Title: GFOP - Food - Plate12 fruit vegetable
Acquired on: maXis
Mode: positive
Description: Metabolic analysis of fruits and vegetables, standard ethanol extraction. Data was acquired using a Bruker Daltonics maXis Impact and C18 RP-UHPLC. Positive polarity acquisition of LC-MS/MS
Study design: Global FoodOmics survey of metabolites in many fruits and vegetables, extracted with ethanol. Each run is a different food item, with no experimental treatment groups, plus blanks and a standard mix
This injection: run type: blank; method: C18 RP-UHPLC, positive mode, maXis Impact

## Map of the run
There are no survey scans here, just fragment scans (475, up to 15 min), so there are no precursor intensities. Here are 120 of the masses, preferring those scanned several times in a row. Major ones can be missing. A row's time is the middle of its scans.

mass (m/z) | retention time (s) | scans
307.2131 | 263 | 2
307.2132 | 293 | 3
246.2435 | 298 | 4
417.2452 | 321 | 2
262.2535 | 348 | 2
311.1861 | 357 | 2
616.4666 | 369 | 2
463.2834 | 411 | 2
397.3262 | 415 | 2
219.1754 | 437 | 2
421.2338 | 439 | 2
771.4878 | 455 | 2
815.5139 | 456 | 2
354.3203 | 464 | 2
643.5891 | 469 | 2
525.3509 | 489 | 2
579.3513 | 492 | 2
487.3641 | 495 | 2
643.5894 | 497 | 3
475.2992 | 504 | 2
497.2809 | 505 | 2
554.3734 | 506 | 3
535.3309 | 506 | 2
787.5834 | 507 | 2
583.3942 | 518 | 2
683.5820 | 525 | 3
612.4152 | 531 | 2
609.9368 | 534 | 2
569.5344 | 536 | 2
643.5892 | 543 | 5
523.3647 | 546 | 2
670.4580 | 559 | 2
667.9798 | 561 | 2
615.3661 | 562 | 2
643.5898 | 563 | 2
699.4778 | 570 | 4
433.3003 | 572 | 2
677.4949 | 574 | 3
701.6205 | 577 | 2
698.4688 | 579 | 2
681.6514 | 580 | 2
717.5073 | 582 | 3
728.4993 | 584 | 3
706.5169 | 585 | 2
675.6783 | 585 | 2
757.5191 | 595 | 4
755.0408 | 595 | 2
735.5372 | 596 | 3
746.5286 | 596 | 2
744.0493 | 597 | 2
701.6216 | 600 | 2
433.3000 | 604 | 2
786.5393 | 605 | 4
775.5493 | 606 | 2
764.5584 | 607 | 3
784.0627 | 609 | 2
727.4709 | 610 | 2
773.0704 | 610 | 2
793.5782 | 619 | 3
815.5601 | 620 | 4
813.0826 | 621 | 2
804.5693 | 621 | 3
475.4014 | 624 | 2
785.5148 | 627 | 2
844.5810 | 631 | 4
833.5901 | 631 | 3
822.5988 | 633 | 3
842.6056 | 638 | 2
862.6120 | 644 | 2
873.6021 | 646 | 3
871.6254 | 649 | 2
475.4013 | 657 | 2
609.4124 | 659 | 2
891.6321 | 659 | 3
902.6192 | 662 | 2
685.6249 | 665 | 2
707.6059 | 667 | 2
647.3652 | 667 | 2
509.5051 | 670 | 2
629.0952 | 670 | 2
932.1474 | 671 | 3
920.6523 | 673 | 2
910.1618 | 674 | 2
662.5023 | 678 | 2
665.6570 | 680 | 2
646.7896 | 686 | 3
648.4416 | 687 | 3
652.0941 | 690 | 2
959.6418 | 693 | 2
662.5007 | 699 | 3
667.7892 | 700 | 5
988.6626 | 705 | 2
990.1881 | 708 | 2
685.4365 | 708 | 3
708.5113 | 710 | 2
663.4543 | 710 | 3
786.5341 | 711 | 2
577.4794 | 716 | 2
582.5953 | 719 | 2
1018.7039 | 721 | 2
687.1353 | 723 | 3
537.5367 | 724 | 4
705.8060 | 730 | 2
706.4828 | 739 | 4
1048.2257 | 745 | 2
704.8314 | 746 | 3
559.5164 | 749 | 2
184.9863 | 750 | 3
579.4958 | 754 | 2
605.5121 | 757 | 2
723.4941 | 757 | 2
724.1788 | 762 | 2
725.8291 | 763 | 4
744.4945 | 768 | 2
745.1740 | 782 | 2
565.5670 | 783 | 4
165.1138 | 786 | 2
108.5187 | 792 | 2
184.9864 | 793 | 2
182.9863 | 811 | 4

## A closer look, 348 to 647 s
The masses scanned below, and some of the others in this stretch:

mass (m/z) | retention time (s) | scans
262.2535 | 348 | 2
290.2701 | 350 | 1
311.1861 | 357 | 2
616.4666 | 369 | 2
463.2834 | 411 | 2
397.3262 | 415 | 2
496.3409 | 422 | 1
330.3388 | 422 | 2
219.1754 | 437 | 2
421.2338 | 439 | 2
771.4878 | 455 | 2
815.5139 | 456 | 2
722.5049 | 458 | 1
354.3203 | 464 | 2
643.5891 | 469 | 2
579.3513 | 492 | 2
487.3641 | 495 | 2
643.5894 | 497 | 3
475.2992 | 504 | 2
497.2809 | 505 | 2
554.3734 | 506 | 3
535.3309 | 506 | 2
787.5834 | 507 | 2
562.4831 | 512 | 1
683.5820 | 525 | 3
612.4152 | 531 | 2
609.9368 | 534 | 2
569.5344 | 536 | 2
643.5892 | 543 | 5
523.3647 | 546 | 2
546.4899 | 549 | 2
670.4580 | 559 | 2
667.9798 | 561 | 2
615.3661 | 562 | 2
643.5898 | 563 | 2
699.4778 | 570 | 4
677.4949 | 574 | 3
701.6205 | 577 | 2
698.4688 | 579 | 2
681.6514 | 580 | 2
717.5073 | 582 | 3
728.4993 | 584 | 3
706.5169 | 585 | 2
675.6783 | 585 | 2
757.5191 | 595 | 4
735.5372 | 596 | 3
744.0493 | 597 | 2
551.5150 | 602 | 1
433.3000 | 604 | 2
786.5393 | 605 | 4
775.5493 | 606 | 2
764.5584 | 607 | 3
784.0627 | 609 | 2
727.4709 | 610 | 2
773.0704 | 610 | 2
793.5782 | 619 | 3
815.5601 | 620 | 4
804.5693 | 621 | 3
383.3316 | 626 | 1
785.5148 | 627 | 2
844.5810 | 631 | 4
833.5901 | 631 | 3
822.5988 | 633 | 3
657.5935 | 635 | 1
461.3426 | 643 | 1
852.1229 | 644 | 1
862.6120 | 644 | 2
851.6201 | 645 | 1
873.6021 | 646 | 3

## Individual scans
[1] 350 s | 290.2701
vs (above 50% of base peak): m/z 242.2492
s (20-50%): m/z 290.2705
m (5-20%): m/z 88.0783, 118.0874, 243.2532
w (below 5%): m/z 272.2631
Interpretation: Tentative formulas, best first: C16H36NO3+, score 0.63. If right, neutral C16H35NO3, [M+H]+.

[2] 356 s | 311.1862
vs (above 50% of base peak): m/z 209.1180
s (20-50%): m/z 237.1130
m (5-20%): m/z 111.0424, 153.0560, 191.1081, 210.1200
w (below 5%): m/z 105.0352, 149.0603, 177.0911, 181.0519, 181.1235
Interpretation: Best ion formula, uncertain: C17H27O5+. This spectrum alone may not be enough to confirm it.
Peak formulas, by exact mass: 181.1235: C11H17O2+ | 209.1180: C12H17O3+ | 237.1130: C13H17O4+

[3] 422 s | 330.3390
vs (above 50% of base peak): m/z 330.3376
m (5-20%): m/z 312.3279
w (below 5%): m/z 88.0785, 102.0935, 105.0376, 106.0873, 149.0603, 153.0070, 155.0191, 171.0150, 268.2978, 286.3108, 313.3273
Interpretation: The ion is C20H44NO2+. Class: Fatty Acyls.
Peak formulas, by exact mass: 286.3108: C18H40NO+ | 312.3279: C20H42NO+ | 330.3376: C20H44NO2+ (precursor)

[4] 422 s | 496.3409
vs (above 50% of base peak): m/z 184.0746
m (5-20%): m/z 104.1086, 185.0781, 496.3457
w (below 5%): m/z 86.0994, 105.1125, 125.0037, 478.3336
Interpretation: Best ion formula, uncertain: C24H51NO7P+. Class: Glycerophospholipids. This ion alone may not settle the call.
Peak formulas, by exact mass: 184.0746: C12H10NO+

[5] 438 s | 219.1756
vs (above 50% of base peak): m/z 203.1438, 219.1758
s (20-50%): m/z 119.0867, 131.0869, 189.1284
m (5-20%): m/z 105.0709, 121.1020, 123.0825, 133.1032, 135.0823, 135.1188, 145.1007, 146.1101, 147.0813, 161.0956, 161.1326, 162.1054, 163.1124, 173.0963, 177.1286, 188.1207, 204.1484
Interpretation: The ion is C15H23O+.

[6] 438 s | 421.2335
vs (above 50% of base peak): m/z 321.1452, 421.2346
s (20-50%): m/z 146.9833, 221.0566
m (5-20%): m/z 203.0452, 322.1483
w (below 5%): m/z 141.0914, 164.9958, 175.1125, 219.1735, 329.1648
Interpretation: C18H39NaO7P+; most likely C18H39O7P as [M+Na]+. No structure assigned.
Peak formulas, by exact mass: 141.0914: C8H13O2+ | 146.9833: C4H4O4P+ | 175.1125: C12H15O+ | 203.0452: C6H13NaO4P+ | 219.1735: C15H23O+ | 321.1452: C12H27NaO6P+ | 421.2346: C18H39NaO7P+ (precursor)
Structure candidates for C18H39O7P [M+Na]+, most likely first: Tri(butoxyethyl)phosphate, CCCCOCCOP(=O)(OCCOCCCC)OCCOCCCC 17% | not listed 83%

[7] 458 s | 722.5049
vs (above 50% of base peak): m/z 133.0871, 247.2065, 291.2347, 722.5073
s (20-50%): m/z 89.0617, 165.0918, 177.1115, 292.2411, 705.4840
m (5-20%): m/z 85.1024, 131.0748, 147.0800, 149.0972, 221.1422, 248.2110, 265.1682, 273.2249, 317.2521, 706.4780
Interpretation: Best ion formula, uncertain: C37H72NO12+. This spectrum alone may not be enough to confirm it.

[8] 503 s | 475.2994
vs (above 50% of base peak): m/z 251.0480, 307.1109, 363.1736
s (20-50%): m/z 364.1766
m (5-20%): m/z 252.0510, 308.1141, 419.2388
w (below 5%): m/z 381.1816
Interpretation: C28H44O4P+; most likely C28H43O4P as [M+H]+. No structure assigned. Class: Organic phosphoric acids and derivatives.
Peak formulas, by exact mass: 307.1109: C16H20O4P+ | 363.1736: C20H28O4P+

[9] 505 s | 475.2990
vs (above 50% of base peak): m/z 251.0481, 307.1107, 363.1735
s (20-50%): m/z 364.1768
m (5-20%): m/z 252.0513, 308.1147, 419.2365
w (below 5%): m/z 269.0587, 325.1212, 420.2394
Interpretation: C28H44O4P+; most likely C28H43O4P as [M+H]+. No structure assigned.
Peak formulas, by exact mass: 307.1107: C16H20O4P+ | 363.1735: C20H28O4P+ | 419.2365: C24H36O4P+

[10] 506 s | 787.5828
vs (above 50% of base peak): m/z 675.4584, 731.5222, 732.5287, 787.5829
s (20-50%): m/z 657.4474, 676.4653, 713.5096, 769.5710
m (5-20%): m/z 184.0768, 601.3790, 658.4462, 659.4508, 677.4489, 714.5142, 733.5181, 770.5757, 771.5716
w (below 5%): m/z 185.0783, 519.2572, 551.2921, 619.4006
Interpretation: Precursor loses H2O to 769.5710, C4H8 to 731.5222.

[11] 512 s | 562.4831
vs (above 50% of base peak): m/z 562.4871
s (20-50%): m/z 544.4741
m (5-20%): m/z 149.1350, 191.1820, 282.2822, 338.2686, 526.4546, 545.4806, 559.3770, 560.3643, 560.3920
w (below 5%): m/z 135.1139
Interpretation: Best ion formula, uncertain: C35H64NO4+.

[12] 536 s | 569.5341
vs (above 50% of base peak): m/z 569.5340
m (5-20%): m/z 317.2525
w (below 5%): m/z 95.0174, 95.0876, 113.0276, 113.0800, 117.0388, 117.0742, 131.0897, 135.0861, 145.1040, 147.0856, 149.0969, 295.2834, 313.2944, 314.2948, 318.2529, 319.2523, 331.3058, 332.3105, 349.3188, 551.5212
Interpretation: Tentative formulas, best first: C36H73O2S+, score 0.12. Fragments with one fitting formula: 149.0969 C10H13O+.

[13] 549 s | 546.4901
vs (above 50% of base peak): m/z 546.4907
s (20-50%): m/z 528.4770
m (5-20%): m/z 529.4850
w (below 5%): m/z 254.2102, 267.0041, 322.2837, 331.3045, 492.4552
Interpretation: Best ion formula, uncertain: C35H64NO3+.
Peak formulas, by exact mass: 254.2102: C15H28NO2+ | 492.4552: C35H58N+ | 528.4770: C35H62NO2+ | 529.4850: C35H63NO2+• | 546.4907: C35H64NO3+ (precursor)
Structure candidates for C35H63NO3 [M+H]+, most likely first: C#CC(O)(CCCCCCCC(C)CCCC(C)C)CCC1C(O)C(C)C(C)C2C1OC1CCCCC1N2C 15% | not listed 85%

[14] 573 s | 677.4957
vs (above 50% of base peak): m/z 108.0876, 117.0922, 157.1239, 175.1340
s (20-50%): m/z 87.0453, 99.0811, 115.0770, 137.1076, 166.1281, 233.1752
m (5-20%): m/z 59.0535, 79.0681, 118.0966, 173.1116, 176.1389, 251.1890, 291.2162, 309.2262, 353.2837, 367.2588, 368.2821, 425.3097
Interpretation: Fragments with one fitting formula: 137.1076 C8H13N2+, 99.0811 C6H11O+.

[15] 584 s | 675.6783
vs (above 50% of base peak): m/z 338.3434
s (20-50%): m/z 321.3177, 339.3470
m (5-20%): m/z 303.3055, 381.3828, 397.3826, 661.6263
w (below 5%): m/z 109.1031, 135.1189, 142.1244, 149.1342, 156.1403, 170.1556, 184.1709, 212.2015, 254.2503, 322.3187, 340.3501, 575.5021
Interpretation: Tentatively the lipid FA 22:1 amide (C22H43NO, [2M+H]+). This ion alone may not settle the call.
Peak formulas, by exact mass: 303.3055: C22H39+ | 338.3434: C22H44NO+ | 381.3828: C24H49N2O+

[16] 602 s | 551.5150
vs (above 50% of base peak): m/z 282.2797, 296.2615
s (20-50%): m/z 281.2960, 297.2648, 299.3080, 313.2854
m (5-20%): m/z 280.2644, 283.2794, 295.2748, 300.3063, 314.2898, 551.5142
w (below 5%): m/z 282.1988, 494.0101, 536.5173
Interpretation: Best ion formula, uncertain: C34H67N2O3+.

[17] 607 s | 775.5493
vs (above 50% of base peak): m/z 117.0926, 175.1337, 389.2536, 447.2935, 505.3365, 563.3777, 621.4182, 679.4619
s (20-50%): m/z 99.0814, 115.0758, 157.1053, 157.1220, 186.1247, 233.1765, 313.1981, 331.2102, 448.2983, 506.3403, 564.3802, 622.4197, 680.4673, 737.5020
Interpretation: Fragments with one fitting formula: 115.0758 C6H11O2+, 99.0814 C6H11O+.

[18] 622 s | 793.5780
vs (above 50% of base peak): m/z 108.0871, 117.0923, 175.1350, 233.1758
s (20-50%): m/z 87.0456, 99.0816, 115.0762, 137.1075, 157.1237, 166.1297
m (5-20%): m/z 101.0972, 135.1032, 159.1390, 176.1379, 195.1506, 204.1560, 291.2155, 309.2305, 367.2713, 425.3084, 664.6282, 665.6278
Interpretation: Fragments with one fitting formula: 159.1390 C9H19O2+, 137.1075 C8H13N2+, 115.0762 C6H11O2+.

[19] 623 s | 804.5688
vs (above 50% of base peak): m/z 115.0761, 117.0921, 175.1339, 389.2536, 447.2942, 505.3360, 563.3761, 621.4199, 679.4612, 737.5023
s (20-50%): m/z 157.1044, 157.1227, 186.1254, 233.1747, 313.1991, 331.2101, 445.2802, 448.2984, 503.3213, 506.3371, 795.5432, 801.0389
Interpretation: Fragments with one fitting formula: 157.1227 C9H17O2+, 115.0761 C6H11O2+.

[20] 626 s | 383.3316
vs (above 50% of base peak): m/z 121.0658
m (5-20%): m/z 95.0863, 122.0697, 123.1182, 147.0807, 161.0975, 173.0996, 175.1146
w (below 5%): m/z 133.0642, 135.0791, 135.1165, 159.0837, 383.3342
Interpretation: Best ion formula, uncertain: C27H43O+. This spectrum alone may not be enough to confirm it.
Peak formulas, by exact mass: 95.0863: C7H11+ | 121.0658: C8H9O+ | 133.0642: C9H9O+ | 147.0807: C10H11O+ | 383.3342: C27H43O+ (precursor)

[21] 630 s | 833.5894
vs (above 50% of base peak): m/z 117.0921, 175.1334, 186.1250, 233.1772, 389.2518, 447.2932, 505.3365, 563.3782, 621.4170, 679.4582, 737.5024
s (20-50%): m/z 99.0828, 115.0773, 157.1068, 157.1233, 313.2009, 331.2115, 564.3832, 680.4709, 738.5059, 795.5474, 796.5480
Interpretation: Fragments with one fitting formula: 157.1233 C9H17O2+, 117.0921 C6H13O2+.

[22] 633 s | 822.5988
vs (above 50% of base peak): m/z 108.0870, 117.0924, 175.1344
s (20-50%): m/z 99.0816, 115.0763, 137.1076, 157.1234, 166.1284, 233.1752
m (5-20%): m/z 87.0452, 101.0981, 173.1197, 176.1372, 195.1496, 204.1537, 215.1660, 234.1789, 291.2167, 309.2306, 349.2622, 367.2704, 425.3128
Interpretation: Fragments with one fitting formula: 137.1076 C8H13N2+, 115.0763 C6H11O2+.

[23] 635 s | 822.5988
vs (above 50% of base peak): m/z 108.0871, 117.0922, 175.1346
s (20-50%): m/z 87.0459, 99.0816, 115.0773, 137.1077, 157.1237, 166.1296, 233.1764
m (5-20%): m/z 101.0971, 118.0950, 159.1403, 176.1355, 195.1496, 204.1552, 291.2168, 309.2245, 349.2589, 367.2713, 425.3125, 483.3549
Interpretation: Fragments with one fitting formula: 137.1077 C8H13N2+, 101.0971 C6H13O+.

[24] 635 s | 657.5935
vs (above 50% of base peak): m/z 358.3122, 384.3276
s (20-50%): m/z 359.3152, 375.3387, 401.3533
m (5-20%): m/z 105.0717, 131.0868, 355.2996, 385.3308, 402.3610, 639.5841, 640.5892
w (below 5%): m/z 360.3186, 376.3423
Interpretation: Best ion formula, uncertain: C42H77N2O3+.
Peak formulas, by exact mass: 355.2996: C25H39O+ | 358.3122: C24H40NO+ | 375.3387: C24H43N2O+ | 384.3276: C26H42NO+ | 401.3533: C26H45N2O+ | 639.5841: C42H75N2O2+

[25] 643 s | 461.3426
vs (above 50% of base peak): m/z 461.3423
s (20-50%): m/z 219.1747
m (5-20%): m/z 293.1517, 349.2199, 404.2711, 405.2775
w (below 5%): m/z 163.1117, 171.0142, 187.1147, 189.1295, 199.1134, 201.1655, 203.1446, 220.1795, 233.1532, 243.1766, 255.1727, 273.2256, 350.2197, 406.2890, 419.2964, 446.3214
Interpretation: Best ion formula, uncertain: C32H45O2+.
Peak formulas, by exact mass: 163.1117: C11H15O+ | 219.1747: C15H23O+ | 233.1532: C15H21O2+ | 255.1727: C18H23O+ | 293.1517: C20H21O2+ | 404.2711: C28H36O2+• | 405.2775: C28H37O2+ | 406.2890: C28H38O2+• | 419.2964: C29H39O2+ | 461.3423: C32H45O2+ (precursor)
Structure candidates for C32H44O2 [M+H]+, most likely first: CC(C)(C)C1=CC(=CC=CC=C2C=C(C(C)(C)C)C(=O)C(C(C)(C)C)=C2)C=C(C(C)(C)C)C1=O 37% | not listed 63%

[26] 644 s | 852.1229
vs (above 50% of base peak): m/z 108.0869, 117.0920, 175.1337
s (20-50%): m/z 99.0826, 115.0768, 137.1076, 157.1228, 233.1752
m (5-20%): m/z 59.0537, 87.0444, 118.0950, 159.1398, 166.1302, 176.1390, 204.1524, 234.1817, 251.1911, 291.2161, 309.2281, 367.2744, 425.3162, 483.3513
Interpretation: Fragments with one fitting formula: 157.1228 C9H17O2+, 137.1076 C8H13N2+, 117.0920 C6H13O2+, 87.0444 C4H7O2+.

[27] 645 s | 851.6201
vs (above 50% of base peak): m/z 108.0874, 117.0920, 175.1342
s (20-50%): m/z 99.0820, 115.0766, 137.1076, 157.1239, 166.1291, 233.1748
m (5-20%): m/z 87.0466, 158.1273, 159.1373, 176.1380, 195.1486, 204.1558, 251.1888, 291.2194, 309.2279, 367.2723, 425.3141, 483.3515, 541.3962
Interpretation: Fragments with one fitting formula: 137.1076 C8H13N2+, 117.0920 C6H13O2+.

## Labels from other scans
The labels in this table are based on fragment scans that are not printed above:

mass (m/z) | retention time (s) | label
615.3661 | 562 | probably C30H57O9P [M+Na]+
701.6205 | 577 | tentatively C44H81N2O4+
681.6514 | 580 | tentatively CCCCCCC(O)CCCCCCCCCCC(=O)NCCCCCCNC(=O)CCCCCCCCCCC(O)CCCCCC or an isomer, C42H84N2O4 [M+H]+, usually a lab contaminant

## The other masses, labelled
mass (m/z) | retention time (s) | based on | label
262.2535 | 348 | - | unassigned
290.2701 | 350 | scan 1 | unassigned
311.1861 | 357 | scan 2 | tentatively C17H27O5+
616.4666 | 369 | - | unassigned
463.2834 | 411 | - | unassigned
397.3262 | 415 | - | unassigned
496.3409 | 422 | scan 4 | tentatively C24H51NO7P+
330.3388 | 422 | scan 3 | C20H44NO2+
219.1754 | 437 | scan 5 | probably C15H23O+
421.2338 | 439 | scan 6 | probably C18H39O7P [M+Na]+
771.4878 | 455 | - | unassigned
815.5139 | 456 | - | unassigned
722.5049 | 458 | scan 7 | tentatively C37H72NO12+
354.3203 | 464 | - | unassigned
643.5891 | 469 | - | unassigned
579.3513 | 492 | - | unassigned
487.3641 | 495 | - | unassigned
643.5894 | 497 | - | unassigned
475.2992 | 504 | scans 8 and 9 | probably C28H43O4P [M+H]+
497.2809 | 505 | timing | probably [M+Na]+ of the molecule that gives 475.2992 (C28H43O4P)
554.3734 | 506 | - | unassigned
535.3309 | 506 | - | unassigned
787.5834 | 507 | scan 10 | unassigned
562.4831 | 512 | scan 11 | tentatively C35H64NO4+
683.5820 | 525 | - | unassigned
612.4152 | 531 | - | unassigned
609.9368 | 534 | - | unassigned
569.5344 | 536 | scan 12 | unassigned
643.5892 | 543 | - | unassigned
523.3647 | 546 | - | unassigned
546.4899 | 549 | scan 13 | tentatively C35H64NO3+
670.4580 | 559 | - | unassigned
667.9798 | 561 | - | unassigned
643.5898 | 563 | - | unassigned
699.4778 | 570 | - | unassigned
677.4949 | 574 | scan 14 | unassigned
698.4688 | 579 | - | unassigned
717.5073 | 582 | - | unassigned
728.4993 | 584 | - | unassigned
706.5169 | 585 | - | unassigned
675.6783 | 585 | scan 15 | tentatively FA 22:1 amide, C22H43NO [2M+H]+, usually a lab contaminant
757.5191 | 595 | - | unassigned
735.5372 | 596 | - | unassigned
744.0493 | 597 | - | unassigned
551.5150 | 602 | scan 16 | tentatively C34H67N2O3+
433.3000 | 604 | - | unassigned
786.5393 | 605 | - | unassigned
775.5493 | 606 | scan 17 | unassigned
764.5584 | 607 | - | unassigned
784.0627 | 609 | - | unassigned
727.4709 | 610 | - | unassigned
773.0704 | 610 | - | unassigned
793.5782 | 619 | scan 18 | unassigned
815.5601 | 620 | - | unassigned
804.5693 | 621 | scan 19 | unassigned
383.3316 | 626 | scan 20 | tentatively C27H43O+
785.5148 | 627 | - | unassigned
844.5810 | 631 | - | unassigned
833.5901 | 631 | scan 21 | unassigned
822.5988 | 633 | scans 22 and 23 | unassigned
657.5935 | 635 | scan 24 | tentatively C42H77N2O3+
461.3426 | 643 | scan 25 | tentatively C32H45O2+
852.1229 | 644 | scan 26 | unassigned
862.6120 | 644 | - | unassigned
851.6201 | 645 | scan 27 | unassigned
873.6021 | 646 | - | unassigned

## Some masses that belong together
- At 504 s, 2 masses probably come from one molecule, C28H43O4P: 475.2992 [M+H]+ and 497.2809 [M+Na]+.